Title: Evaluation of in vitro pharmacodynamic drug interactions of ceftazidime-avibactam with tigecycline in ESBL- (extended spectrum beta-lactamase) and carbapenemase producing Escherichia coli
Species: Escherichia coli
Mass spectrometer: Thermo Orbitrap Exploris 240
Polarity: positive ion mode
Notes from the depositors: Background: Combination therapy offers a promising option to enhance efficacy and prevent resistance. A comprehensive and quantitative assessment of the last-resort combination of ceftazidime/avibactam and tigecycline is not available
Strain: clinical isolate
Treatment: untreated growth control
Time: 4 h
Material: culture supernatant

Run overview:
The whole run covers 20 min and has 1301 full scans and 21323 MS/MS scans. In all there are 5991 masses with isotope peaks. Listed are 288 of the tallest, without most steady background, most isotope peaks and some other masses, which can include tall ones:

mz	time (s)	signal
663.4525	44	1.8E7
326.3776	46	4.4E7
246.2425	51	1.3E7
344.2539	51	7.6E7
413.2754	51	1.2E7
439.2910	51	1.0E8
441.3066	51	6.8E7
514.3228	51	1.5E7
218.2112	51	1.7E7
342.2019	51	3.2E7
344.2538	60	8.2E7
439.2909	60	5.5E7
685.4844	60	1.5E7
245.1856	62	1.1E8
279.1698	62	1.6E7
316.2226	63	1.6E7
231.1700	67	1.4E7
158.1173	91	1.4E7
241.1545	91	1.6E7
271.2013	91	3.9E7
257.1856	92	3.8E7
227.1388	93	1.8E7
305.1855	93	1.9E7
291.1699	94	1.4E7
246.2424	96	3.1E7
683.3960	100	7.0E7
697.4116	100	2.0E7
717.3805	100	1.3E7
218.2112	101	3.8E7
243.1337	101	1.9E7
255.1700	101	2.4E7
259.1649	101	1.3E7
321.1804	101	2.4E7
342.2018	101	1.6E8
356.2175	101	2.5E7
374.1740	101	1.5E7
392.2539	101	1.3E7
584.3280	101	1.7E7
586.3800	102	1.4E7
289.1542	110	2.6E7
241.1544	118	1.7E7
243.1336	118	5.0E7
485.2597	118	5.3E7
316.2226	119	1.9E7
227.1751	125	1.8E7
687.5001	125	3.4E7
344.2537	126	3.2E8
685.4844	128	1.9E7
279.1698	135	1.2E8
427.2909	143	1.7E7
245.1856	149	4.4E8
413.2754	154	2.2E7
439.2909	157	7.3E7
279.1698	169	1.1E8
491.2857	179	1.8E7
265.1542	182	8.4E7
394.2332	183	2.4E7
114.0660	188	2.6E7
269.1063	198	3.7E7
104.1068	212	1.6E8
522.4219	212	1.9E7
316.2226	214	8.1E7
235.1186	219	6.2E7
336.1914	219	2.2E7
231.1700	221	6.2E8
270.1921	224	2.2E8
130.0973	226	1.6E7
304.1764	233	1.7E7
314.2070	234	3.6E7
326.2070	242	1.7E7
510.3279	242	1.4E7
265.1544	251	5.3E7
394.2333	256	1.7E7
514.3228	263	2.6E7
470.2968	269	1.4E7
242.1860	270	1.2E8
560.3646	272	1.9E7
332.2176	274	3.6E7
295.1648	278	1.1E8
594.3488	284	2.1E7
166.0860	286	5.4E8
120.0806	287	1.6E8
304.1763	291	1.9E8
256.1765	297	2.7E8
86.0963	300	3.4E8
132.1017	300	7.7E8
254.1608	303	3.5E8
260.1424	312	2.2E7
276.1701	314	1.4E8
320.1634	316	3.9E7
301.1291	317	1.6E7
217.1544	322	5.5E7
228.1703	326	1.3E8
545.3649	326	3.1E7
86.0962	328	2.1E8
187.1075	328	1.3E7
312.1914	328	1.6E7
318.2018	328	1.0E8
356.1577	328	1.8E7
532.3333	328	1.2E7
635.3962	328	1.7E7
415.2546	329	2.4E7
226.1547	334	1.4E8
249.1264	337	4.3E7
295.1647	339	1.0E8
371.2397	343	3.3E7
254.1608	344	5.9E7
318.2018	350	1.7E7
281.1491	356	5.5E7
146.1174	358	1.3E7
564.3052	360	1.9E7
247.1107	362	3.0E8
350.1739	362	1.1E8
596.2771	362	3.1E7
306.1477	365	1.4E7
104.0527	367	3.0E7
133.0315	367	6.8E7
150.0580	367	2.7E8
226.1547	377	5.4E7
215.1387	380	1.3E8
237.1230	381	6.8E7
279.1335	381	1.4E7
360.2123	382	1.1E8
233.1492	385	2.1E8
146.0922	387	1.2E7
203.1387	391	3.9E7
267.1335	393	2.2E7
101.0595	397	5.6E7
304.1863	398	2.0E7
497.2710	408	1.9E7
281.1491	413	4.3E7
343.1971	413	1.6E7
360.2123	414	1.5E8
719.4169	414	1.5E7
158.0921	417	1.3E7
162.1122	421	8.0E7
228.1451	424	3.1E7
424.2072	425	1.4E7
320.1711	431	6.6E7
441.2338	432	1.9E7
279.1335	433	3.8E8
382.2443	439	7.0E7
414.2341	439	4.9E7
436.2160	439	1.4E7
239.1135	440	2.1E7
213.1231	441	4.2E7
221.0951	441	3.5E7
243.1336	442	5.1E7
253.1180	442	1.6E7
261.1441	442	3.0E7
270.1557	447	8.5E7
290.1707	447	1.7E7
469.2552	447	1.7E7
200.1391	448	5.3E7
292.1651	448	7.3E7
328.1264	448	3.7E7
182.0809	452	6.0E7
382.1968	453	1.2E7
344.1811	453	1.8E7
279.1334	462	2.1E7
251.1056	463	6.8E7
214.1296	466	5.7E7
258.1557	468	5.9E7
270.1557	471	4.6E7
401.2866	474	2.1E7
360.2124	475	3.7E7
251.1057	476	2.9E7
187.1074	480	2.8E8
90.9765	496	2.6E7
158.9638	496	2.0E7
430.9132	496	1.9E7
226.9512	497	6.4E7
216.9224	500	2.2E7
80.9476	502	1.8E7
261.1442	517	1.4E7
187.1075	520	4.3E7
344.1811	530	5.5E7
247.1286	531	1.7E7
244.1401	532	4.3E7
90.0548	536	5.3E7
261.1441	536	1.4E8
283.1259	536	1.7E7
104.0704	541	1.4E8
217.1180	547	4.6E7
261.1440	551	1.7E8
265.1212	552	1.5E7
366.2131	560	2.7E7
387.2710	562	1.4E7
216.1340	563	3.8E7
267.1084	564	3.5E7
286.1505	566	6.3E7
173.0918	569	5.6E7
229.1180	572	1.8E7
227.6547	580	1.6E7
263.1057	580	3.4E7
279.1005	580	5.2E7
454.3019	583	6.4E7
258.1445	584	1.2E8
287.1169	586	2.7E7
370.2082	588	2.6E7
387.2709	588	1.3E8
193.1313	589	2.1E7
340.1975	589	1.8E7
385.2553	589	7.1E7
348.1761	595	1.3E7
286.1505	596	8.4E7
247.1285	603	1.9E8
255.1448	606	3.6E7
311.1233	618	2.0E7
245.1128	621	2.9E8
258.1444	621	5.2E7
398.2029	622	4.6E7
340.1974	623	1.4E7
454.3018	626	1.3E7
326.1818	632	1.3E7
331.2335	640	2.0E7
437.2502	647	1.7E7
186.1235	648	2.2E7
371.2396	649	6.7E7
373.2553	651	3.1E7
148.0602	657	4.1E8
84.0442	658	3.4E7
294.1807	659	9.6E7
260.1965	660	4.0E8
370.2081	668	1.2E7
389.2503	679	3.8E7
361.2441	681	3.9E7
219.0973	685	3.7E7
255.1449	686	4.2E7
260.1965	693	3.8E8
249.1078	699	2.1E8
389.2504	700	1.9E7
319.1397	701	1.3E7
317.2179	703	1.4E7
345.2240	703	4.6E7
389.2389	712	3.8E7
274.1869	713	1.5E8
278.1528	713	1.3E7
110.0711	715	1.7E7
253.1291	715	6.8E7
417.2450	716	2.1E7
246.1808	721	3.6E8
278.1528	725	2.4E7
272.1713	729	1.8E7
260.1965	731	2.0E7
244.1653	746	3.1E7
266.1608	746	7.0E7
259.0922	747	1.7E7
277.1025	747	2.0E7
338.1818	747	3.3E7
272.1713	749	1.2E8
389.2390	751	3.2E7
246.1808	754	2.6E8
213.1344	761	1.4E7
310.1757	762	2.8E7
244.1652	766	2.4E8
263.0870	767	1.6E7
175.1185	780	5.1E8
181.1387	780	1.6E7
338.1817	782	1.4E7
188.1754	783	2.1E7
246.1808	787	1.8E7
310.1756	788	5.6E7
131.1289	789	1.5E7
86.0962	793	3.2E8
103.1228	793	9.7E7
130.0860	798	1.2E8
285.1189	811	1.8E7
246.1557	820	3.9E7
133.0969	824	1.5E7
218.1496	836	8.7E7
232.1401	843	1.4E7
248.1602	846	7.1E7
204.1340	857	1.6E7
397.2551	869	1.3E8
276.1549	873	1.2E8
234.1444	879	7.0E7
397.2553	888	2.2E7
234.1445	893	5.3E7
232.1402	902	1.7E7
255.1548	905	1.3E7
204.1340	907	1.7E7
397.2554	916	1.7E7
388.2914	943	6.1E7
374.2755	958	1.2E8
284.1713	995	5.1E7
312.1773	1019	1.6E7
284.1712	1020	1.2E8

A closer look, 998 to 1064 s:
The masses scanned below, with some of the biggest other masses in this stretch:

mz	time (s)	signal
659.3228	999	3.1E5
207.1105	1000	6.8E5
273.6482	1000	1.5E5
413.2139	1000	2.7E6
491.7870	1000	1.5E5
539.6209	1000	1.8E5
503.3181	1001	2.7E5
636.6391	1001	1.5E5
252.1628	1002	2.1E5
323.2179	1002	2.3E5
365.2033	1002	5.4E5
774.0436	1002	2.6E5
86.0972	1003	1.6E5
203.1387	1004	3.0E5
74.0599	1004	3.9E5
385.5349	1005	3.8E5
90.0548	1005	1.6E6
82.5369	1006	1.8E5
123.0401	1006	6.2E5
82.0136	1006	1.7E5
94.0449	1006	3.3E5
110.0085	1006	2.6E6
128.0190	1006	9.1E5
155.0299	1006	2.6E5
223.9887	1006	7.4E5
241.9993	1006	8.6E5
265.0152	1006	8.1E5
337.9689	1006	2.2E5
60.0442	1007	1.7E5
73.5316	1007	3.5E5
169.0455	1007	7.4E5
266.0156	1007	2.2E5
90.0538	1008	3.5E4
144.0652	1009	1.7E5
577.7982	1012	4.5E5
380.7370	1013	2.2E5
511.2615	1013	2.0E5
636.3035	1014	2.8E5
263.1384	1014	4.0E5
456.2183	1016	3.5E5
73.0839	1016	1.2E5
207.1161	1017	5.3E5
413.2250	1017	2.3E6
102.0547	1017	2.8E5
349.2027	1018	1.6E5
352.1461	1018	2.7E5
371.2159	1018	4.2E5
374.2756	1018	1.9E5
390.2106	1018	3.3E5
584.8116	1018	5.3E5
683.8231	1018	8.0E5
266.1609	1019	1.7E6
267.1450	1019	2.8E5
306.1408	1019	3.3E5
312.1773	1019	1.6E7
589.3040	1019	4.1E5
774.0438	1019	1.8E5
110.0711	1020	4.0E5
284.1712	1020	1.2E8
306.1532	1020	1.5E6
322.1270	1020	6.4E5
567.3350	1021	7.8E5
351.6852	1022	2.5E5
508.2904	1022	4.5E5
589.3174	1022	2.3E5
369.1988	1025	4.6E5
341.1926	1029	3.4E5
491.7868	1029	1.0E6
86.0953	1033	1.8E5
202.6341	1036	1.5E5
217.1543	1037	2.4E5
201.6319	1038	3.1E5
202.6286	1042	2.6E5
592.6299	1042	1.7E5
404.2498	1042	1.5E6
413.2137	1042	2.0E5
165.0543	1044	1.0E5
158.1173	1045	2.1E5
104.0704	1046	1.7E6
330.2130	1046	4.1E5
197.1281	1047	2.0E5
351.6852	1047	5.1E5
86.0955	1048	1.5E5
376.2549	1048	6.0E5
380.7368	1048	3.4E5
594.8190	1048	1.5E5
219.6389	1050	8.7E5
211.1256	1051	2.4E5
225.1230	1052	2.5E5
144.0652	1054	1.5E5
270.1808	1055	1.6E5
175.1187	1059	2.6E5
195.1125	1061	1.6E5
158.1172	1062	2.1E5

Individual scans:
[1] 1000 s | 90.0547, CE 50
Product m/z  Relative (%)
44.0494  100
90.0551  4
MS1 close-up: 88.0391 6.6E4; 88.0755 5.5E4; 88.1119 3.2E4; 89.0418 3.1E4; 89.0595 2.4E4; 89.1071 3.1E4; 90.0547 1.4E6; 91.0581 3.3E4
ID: [M+H]+ of C3H7NO2; best candidate, uncertain: Alanine, CC(N)C(=O)O. Estimated probability 0.51. Likely class: Carboxylic acids and derivatives.
Assigned peaks: 44.0494 C2H6N+ (loss of CH2O2) | 90.0551 precursor
Candidates for C3H7NO2 [M+H]+, with the chance of each: 51% Alanine, CC(N)C(=O)O | 13% Sarcosine, CNCC(=O)O | 36% something else

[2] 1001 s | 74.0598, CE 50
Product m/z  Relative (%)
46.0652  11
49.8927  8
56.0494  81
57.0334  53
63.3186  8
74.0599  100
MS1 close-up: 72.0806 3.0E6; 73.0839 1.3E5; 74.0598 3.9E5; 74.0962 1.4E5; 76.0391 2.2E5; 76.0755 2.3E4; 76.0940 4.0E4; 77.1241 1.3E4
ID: Ion C3H8NO+, likely [M+H]+ of C3H7NO; structure open. Estimated probability 0.89.
Assigned peaks: 46.0652 C2H8N+ (loss of CO) | 56.0494 C3H6N+ (loss of H2O) | 57.0334 C3H5O+ (loss of NH3) | 74.0599 precursor
Candidates for C3H7NO [M+H]+, with the chance of each: 39% Aminoacetone, CC(=O)CN | 9% Propanamide, CCC(N)=O | 3% 2-aminoprop-2-en-1-ol, C=C(N)CO | 49% something else

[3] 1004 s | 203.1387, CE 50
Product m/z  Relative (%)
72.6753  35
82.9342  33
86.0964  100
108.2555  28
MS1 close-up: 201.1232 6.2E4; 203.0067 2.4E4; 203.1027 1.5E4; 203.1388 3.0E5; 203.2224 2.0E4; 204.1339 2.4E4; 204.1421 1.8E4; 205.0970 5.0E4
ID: Ion C9H19N2O3+, likely [M+H]+ of C9H18N2O3; structure open. Estimated probability 0.92. Likely class: Carboxylic acids and derivatives. A better scan would help confirm this.
Assigned peaks: 86.0964 C5H12N+ (loss of C4H7NO3)
Candidates for C9H18N2O3 [M+H]+, with the chance of each: 48% Ala-Leu, CC(C)CC(NC(=O)C(C)N)C(=O)O | 9% Ala-Ile, CCC(C)C(NC(=O)C(C)N)C(=O)O | 43% something else

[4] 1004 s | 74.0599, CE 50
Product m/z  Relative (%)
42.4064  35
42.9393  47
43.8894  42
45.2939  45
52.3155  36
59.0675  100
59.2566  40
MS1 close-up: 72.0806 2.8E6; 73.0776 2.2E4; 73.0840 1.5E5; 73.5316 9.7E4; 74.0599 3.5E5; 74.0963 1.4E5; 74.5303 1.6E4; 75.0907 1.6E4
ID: Ion formula C3H8NO+; adduct and structure open. A better scan would help confirm this. Much of the strong signal is not assigned to this ion.

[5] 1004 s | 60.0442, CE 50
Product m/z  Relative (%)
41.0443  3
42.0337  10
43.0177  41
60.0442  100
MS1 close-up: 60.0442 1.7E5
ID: Ion formula C2H6NO+; adduct and structure open. Estimated probability 0.99.
Assigned peaks: 42.0337 C2H4N+ (loss of H2O) | 43.0177 C2H3O+ (loss of NH3) | 60.0442 precursor

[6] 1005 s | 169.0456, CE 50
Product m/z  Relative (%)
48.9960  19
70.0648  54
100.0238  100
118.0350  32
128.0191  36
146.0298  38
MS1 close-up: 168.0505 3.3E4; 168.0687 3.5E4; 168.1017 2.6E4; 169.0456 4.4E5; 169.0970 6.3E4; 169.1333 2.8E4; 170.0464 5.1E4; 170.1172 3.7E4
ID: Probably not a sample metabolite as such: magnesium adduct ion, MgC5H9N2O3+. Estimated probability 0.55.

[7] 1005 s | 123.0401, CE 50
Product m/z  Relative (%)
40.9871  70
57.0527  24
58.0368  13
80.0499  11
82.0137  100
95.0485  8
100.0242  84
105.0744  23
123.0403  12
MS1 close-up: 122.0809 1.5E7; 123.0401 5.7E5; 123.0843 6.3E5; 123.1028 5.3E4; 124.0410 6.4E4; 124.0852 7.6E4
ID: Probably not a sample metabolite as such: magnesium adduct ion, MgC4H7N2O+. Estimated probability 0.83. The spectrum may be mixed.

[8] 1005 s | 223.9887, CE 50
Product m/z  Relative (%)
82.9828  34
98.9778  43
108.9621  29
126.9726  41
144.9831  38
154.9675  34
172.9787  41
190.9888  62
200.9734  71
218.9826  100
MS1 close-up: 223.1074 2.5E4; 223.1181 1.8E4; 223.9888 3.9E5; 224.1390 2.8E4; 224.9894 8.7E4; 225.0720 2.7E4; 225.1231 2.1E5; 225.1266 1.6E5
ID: Likely inorganic or metal-containing ion. Estimated probability 0.80.

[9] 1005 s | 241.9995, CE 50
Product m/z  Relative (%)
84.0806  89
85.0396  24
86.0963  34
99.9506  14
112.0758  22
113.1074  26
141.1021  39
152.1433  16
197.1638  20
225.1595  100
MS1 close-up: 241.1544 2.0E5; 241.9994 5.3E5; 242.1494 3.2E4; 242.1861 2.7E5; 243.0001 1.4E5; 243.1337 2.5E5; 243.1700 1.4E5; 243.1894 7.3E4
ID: Formula: undetermined. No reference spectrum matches.

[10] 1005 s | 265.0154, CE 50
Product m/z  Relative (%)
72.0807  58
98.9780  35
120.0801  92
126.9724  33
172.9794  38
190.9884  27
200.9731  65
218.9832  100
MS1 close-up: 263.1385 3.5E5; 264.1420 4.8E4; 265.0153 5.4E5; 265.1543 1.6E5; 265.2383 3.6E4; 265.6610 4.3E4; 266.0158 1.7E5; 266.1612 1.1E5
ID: Likely inorganic or metal-containing ion. Estimated probability 0.80.

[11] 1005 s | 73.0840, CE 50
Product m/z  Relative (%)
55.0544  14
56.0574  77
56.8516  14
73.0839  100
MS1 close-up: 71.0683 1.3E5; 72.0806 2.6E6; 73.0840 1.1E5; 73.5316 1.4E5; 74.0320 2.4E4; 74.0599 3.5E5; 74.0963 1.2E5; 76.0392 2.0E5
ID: Ion formula C4H10N+; adduct and structure open. What was isolated is the M+1 isotope of that ion. The spectrum may be mixed.

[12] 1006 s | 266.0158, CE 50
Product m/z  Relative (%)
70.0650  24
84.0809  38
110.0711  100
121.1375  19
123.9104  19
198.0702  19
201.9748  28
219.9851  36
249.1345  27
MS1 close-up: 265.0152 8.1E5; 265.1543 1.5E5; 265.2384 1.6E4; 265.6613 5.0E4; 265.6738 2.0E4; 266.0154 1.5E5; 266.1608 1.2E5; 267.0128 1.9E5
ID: Low-mass fragments fit 110.0711 C5H8N3+. Formula: undetermined. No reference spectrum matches. The spectrum may be mixed.

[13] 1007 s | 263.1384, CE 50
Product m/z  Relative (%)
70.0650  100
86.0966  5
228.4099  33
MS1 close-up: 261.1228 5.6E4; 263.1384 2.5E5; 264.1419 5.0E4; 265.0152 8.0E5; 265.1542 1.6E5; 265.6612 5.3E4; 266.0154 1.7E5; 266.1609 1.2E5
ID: Best ion formula, uncertain: C14H19N2O3+. Estimated probability 0.52.
Assigned peaks: 70.0650 C4H8N+ (loss of C10H11NO3) | 86.0966 C5H12N+ (loss of C9H7NO3)
Candidates for C14H18N2O3 [M+H]+, with the chance of each: 29% Prolylyphenylalanine, O=C(O)C(Cc1ccccc1)NC(=O)C1CCCN1 | 71% something else

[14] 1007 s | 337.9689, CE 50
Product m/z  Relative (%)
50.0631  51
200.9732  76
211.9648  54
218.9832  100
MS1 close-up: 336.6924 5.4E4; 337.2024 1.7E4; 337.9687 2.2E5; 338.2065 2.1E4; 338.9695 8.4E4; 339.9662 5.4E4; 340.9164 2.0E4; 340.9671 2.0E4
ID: Likely inorganic or metal-containing ion. Estimated probability 0.65.

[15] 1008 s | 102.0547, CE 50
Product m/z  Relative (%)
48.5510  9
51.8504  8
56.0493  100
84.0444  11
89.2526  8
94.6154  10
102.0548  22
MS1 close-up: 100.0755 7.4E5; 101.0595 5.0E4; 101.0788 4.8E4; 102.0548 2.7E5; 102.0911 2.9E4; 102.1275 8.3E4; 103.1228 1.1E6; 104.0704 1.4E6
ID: Ion formula C4H8NO2+; adduct and structure open. Possibly formed in the source. Estimated probability 1.00.
Assigned peaks: 56.0493 C3H6N+ (loss of CH2O2) | 84.0444 C4H6NO+ (loss of H2O) | 102.0548 precursor

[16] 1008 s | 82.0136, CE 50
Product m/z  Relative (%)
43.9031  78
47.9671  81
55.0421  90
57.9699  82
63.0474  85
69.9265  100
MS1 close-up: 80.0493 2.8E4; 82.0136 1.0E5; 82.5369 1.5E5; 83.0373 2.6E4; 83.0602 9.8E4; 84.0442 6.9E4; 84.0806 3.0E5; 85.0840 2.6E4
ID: Likely inorganic or metal-containing ion. Estimated probability 0.65.

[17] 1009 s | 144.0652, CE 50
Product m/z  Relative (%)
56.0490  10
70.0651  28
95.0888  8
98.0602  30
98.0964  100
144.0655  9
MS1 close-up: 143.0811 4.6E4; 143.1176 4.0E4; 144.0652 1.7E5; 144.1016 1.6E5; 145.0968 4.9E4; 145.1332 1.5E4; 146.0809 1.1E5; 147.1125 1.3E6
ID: Ion C6H10NO3+, likely [M+H]+ of C6H9NO3; structure open. Much of the strong signal is not assigned to this ion.

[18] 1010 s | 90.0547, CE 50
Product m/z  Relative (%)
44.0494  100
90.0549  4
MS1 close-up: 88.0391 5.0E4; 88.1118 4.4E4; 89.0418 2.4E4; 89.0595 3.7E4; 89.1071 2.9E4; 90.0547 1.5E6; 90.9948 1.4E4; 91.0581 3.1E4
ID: Ion C3H8NO2+, likely [M+H]+ of C3H7NO2; structure open. A better scan would help confirm this. Estimated probability 0.71.
Assigned peaks: 44.0494 C2H6N+ (loss of CH2O2) | 90.0549 precursor
Candidates for C3H7NO2 [M+H]+, with the chance of each: 31% Alanine, CC(N)C(=O)O | 4% beta-Alanine, NCCC(=O)O | 3% Sarcosine, CNCC(=O)O | 62% something else

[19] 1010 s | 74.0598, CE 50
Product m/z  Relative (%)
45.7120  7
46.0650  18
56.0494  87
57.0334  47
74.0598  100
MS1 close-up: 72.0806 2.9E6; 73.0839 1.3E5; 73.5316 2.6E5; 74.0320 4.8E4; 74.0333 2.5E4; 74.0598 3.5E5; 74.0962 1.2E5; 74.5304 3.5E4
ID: Ion C3H8NO+, likely [M+H]+ of C3H7NO; structure open. Estimated probability 0.89.
Assigned peaks: 46.0650 C2H8N+ (loss of CO) | 56.0494 C3H6N+ (loss of H2O) | 57.0334 C3H5O+ (loss of NH3) | 74.0598 precursor
Candidates for C3H7NO [M+H]+, with the chance of each: 39% Aminoacetone, CC(=O)CN | 9% Propanamide, CCC(N)=O | 3% 2-aminoprop-2-en-1-ol, C=C(N)CO | 49% something else

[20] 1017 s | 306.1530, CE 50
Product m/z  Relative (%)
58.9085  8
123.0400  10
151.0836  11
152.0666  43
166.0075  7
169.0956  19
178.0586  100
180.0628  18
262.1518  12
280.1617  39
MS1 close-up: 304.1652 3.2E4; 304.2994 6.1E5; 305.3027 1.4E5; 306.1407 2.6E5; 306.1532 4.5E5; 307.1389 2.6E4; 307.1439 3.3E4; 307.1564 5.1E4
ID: Ion C12H21N5NaO3+, likely [M+Na]+ of C12H21N5O3; structure open. Estimated probability 0.98. Likely class: Carboxylic acids and derivatives.
Assigned peaks: 151.0836 C6H12N2NaO+ (loss of C6H9N3O2) | 169.0956 C6H11N5O+• | 178.0586 C6H9N3NaO2+ (loss of C6H12N2O)
Candidates for C12H21N5O3 [M+Na]+, with the chance of each: 28% lysylhistidine, NCCCCC(N)C(=O)NC(Cc1cnc[nH]1)C(=O)O | 6% Histidinyl-Lysine, NCCCCC(NC(=O)C(N)Cc1c[nH]cn1)C(=O)O | 66% something else

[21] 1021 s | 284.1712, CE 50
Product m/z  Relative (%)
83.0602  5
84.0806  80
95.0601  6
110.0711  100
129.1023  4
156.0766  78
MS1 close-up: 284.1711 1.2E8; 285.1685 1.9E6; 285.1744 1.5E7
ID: Elutes with scan 20, and the two masses fit one molecule, C12H21N5O3, as [M+Na]+ there and [M+H]+ here. Likely lysylhistidine, NCCCCC(N)C(=O)NC(Cc1cnc[nH]1)C(=O)O or a close isomer (C12H21N5O3, [M+H]+). Estimated probability 0.72.
Assigned peaks: 83.0602 C4H7N2+ | 84.0806 C5H10N+ | 95.0601 C5H7N2+ (loss of C7H15N3O3) | 110.0711 C5H8N3+ (loss of C7H14N2O3) | 129.1023 C6H13N2O+ (loss of C6H9N3O2) | 156.0766 C6H10N3O2+ (loss of C6H12N2O)

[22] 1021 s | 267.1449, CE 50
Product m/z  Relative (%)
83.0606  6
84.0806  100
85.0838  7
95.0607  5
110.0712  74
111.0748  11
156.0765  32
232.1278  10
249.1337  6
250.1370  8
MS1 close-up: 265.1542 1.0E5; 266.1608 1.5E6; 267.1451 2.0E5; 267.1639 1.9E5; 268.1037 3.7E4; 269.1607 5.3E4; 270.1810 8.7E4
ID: Ion C12H19N4O3+, likely [M+H]+ of C12H18N4O3; structure open. Estimated probability 0.95. Likely class: Carboxylic acids and derivatives.
Assigned peaks: 83.0606 C4H7N2+ (loss of C8H12N2O3) | 84.0806 C5H10N+ (loss of C7H9N3O3) | 95.0607 C5H7N2+ (loss of C7H12N2O3) | 110.0712 C5H8N3+ (loss of C7H11NO3) | 156.0765 C6H10N3O2+ (loss of C6H9NO) | 249.1337 C12H17N4O2+ (loss of H2O)
Candidates for C12H18N4O3 [M+H]+, with the chance of each: 19% O=C(O)C(Cc1cnc[nH]1)NC(=O)C1CCCCN1 (in silico) | 81% something else

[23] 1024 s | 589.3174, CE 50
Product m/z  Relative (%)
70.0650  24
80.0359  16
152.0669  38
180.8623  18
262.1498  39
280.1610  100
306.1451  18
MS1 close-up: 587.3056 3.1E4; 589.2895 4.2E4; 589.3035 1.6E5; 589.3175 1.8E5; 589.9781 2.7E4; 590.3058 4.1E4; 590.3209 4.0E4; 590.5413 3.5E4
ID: Ion C24H42N10NaO6+, likely [2M+Na]+ of C12H21N5O3; structure open. Estimated probability 0.91. Likely class: Carboxylic acids and derivatives. Another ion of the same compound would help confirm this.
Assigned peaks: 70.0650 C4H8N+ | 80.0359 C4H4N2+•

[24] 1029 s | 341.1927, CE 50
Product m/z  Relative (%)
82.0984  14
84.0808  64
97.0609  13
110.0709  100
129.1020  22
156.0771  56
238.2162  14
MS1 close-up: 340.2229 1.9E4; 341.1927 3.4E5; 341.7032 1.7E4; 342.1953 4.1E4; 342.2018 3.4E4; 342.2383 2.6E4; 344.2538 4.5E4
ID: Ion C14H25N6O4+, likely [M+H]+ of C14H24N6O4; structure open. Estimated probability 0.99. Likely class: Polypeptides.
Assigned peaks: 84.0808 C5H10N+ | 110.0709 C5H8N3+ | 129.1020 C6H13N2O+ | 156.0771 C6H10N3O2+ (loss of C8H15N3O2)

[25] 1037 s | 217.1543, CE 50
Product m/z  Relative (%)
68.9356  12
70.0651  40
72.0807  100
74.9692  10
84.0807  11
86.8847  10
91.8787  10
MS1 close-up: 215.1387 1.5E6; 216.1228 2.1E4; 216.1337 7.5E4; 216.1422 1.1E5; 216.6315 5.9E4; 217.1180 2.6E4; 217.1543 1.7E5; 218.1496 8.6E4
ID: Ion C10H21N2O3+, likely [M+H]+ of C10H20N2O3; structure open. Estimated probability 0.93. Likely class: Carboxylic acids and derivatives.
Assigned peaks: 70.0651 C4H8N+ (loss of C6H13NO3) | 72.0807 C4H10N+ (loss of C6H11NO3) | 84.0807 C5H10N+ (loss of C5H11NO3)
Candidates for C10H20N2O3 [M+H]+, with the chance of each: 15% Valylvaline, CC(C)C(N)C(=O)NC(C(=O)O)C(C)C | 85% something else

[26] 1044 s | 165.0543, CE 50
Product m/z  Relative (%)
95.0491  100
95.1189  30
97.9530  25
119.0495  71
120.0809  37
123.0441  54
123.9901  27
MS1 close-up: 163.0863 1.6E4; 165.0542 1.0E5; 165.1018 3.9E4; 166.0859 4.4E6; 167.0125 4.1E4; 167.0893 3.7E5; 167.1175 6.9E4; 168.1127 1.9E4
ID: Neutral losses: C2H2O to 123.0441, CH2O2 to 119.0495. Low-mass fragments fit 123.0441 C7H7O2+, 95.0491 C6H7O+. Formula: undetermined. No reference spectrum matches.

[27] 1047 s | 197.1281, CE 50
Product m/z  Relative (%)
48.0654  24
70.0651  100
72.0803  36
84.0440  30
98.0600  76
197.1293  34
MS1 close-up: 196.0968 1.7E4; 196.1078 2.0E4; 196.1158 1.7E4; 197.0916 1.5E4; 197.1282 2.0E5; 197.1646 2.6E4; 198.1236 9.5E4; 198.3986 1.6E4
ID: Ion formula C10H17N2O2+; adduct and structure open. Possibly formed in the source. Estimated probability 0.99.
Assigned peaks: 70.0651 C4H8N+ (loss of C6H9NO2) | 72.0803 C4H10N+ (loss of C6H7NO2) | 84.0440 C4H6NO+ (loss of C6H11NO) | 98.0600 C5H8NO+ (loss of C5H9NO) | 197.1293 precursor

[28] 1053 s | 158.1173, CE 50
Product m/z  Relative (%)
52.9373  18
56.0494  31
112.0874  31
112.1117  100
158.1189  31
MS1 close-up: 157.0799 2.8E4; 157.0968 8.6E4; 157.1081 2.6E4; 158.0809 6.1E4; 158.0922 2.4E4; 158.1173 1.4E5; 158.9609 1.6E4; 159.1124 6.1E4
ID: Ion C8H16NO2+, likely [M+H]+ of C8H15NO2; structure open. Estimated probability 0.86. Likely class: Carboxylic acids and derivatives.
Assigned peaks: 56.0494 C3H6N+ (loss of C5H10O2) | 112.1117 C7H14N+ (loss of CH2O2) | 158.1189 precursor

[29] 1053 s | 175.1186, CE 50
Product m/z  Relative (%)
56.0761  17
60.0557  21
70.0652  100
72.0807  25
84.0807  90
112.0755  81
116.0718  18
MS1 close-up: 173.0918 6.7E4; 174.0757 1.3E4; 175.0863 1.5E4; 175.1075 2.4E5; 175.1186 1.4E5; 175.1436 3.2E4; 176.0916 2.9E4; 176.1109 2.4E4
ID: Likely Arginine, NC(N)=NCCCC(N)C(=O)O (C6H14N4O2, [M+H]+). Estimated probability 0.75. The spectrum may be mixed.
Assigned peaks: 70.0652 C4H8N+ (loss of C2H7N3O2) | 72.0807 C4H10N+ (loss of C2H5N3O2) | 84.0807 C5H10N+ (loss of CH5N3O2)
Candidates for C6H14N4O2 [M+H]+, with the chance of each: 75% Arginine, NC(N)=NCCCC(N)C(=O)O | 25% something else

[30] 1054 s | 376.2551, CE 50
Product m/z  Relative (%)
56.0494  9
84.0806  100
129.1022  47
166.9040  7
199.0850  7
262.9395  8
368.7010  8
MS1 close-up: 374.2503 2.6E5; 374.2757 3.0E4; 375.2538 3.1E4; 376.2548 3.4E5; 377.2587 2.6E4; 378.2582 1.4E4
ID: Best ion formula, uncertain: C16H34N5O5+. Estimated probability 0.59.
Assigned peaks: 56.0494 C3H6N+ | 84.0806 C5H10N+ | 129.1022 C6H13N2O+
Candidates for C16H33N5O5 [M+H]+, with the chance of each: 11% Lys-Lys-Thr, CC(O)C(NC(=O)C(CCCCN)NC(=O)C(N)CCCCN)C(=O)O | 5% threonyllysyllysine, CC(O)C(N)C(=O)NC(CCCCN)C(=O)NC(CCCCN)C(=O)O | 4% lysylthreonyllysine, CC(O)C(NC(=O)C(N)CCCCN)C(=O)NC(CCCCN)C(=O)O | 80% something else

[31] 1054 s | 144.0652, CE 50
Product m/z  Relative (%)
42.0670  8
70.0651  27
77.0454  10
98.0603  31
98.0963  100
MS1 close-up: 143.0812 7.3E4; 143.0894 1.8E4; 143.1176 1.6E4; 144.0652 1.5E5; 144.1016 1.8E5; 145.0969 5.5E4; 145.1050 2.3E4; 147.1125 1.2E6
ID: Ion C6H10NO3+, likely [M+H]+ of C6H9NO3; structure open. Much of the strong signal is not assigned to this ion. The spectrum may be mixed.

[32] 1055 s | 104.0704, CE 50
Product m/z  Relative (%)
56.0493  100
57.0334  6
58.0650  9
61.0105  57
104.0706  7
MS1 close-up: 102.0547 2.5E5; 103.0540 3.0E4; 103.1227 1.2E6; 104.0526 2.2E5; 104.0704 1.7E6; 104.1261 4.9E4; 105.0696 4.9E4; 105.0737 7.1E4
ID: Ion C4H10NO2+, likely [M+H]+ of C4H9NO2; structure open. Estimated probability 0.86.
Assigned peaks: 56.0493 C3H6N+ (loss of CH4O2) | 57.0334 C3H5O+ (loss of CH5NO) | 58.0650 C3H8N+ (loss of CH2O2) | 104.0706 precursor
Candidates for C4H9NO2 [M+H]+, with the chance of each: 11% (3-aminooxetan-3-yl)methanol, NC1(CO)COC1 | 89% something else

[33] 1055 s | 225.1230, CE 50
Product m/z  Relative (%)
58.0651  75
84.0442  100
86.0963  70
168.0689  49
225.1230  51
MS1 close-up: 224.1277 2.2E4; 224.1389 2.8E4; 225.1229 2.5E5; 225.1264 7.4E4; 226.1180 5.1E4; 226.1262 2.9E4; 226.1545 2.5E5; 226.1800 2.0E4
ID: Ion formula C11H17N2O3+; adduct and structure open. A better scan would help confirm this. Estimated probability 0.91.
Assigned peaks: 58.0651 C3H8N+ (loss of C8H9NO3) | 84.0442 C4H6NO+ (loss of C7H11NO2) | 86.0963 C5H12N+ (loss of C6H5NO3) | 225.1230 precursor

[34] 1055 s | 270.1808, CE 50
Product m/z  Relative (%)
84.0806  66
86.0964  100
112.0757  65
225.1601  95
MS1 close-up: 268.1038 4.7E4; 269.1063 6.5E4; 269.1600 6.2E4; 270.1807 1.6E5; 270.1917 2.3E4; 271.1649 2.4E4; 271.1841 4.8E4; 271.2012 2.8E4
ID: Best ion formula, uncertain: C13H24N3O3+. Estimated probability 0.57.
Assigned peaks: 84.0806 C5H10N+ (loss of C8H14N2O3) | 86.0964 C5H12N+ (loss of C8H12N2O3) | 112.0757 C6H10NO+ (loss of C7H14N2O2) | 225.1601 C12H21N2O2+ (loss of CH3NO)

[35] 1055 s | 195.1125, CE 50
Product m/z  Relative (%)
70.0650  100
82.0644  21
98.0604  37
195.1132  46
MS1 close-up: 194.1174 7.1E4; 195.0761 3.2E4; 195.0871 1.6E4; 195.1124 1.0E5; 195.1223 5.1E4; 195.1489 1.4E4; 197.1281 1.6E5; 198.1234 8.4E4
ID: Ion C10H15N2O2+, likely [M+H]+ of C10H14N2O2; structure open. Estimated probability 0.84. The spectrum may be mixed.
Assigned peaks: 70.0650 C4H8N+ (loss of C6H7NO2) | 82.0644 C5H8N+ (loss of C5H7NO2) | 98.0604 C5H8NO+ (loss of C5H7NO) | 195.1132 precursor
Candidates for C10H14N2O2 [M+H]+, with the chance of each: 37% O=C1C2CCCN2C(=O)C2CCCN12 | 63% something else

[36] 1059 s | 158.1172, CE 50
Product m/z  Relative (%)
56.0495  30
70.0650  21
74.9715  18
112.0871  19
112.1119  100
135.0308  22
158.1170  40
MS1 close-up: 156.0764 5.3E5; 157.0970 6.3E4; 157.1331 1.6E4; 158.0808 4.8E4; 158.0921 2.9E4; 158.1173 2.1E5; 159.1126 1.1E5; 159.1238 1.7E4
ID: Ion C8H16NO2+, likely [M+H]+ of C8H15NO2; structure open. Estimated probability 0.96. Likely class: Carboxylic acids and derivatives.
Assigned peaks: 56.0495 C3H6N+ (loss of C5H10O2) | 70.0650 C4H8N+ (loss of C4H8O2) | 112.1119 C7H14N+ (loss of CH2O2) | 158.1170 precursor

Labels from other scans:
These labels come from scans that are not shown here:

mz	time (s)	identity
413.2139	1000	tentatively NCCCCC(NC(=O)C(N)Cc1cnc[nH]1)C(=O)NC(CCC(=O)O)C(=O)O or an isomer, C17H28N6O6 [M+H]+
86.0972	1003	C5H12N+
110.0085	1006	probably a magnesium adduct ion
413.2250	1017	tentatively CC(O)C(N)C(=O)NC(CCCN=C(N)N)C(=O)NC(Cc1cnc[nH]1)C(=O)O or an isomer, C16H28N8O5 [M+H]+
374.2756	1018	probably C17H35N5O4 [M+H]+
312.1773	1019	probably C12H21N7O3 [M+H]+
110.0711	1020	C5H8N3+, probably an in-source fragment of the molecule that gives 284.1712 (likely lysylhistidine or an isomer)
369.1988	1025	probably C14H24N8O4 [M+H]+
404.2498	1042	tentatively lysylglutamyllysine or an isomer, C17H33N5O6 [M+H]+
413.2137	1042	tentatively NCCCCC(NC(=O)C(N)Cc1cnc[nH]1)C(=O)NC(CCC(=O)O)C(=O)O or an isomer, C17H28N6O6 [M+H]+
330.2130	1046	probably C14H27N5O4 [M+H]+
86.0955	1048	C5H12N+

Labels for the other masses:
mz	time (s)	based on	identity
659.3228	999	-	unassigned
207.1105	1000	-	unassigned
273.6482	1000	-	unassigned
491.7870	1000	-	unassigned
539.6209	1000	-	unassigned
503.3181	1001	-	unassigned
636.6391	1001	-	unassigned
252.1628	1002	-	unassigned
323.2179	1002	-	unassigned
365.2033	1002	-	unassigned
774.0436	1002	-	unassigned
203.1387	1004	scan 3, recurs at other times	probably C9H18N2O3 [M+H]+ (perhaps background, or a peak's tail)
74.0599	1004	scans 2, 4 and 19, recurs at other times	probably C3H7NO [M+H]+ (perhaps background, or a peak's tail)
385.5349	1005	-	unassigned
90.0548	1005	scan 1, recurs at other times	tentatively Alanine, C3H7NO2 [M+H]+ (perhaps background, or a peak's tail)
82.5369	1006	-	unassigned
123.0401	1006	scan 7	probably a magnesium adduct ion
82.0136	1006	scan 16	probably an inorganic or metal-containing ion
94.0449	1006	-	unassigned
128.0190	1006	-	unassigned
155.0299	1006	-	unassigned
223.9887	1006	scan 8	probably an inorganic or metal-containing ion
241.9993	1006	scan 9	unassigned
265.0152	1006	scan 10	probably an inorganic or metal-containing ion
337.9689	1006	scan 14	probably an inorganic or metal-containing ion
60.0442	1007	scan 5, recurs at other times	C2H6NO+ (perhaps background, or a peak's tail)
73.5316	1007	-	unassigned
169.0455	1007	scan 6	probably a magnesium adduct ion
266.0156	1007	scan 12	unassigned
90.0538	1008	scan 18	probably C3H7NO2 [M+H]+
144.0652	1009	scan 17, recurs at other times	probably C6H9NO3 [M+H]+ (the spectrum may be mixed) (perhaps background, or a peak's tail)
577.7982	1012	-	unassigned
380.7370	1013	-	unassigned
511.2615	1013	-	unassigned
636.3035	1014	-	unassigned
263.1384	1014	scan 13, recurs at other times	tentatively C14H19N2O3+ (perhaps background, or a peak's tail)
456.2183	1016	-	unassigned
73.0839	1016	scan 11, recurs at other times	perhaps an isotope peak of C4H10N+ (perhaps background, or a peak's tail)
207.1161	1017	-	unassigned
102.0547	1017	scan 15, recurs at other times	C4H8NO2+ (perhaps background, or a peak's tail)
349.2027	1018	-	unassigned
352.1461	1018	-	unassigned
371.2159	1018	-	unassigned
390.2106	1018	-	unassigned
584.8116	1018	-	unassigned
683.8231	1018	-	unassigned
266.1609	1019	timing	probably [M+H-H2O]+ of the molecule that gives 284.1712 (likely lysylhistidine or an isomer)
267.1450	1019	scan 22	probably C12H18N4O3 [M+H]+
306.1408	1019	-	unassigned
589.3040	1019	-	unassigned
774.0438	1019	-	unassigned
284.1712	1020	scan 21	likely lysylhistidine or an isomer, C12H21N5O3 [M+H]+
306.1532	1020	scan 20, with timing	probably [M+Na]+ of the molecule that gives 284.1712 (likely lysylhistidine or an isomer)
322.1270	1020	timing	probably [M+K]+ of the molecule that gives 284.1712 (likely lysylhistidine or an isomer)
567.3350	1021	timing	probably [2M+H]+ of the molecule that gives 589.3174 (C12H21N5O3)
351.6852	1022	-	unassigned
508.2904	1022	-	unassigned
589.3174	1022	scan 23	probably C12H21N5O3 [2M+Na]+
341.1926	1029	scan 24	probably C14H24N6O4 [M+H]+
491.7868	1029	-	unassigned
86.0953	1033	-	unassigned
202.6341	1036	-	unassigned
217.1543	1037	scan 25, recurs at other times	probably C10H20N2O3 [M+H]+ (perhaps background, or a peak's tail)
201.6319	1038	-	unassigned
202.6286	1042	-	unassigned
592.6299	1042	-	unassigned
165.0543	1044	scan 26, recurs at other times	unassigned (perhaps background, or a peak's tail)
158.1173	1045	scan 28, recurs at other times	probably C8H15NO2 [M+H]+ (perhaps background, or a peak's tail)
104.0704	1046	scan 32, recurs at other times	probably C4H9NO2 [M+H]+ (perhaps background, or a peak's tail)
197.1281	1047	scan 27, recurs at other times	C10H17N2O2+ (perhaps background, or a peak's tail)
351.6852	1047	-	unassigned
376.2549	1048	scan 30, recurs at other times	tentatively C16H34N5O5+ (perhaps background, or a peak's tail)
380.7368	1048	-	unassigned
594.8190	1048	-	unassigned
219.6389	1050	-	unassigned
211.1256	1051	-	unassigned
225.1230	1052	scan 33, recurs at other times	probably C11H17N2O3+ (perhaps background, or a peak's tail)
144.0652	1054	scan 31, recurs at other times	probably C6H9NO3 [M+H]+ (the spectrum may be mixed) (perhaps background, or a peak's tail)
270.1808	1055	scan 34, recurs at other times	tentatively C13H24N3O3+ (perhaps background, or a peak's tail)
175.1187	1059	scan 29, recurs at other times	likely Arginine, C6H14N4O2 [M+H]+ (the spectrum may be mixed) (perhaps background, or a peak's tail)
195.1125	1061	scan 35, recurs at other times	probably C10H14N2O2 [M+H]+ (the spectrum may be mixed) (perhaps background, or a peak's tail)
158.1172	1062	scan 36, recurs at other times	probably C8H15NO2 [M+H]+ (perhaps background, or a peak's tail)

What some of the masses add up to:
- At 1020 s, 5 masses probably come from one molecule, likely lysylhistidine or an isomer (C12H21N5O3): 284.1712 [M+H]+, 306.1532 [M+Na]+, 322.1270 [M+K]+, 266.1609 [M+H-H2O]+ and 110.0711 fragment.
- At 1022 s, 2 masses probably come from one molecule, C12H21N5O3: 589.3174 [2M+Na]+ and 567.3350 [2M+H]+.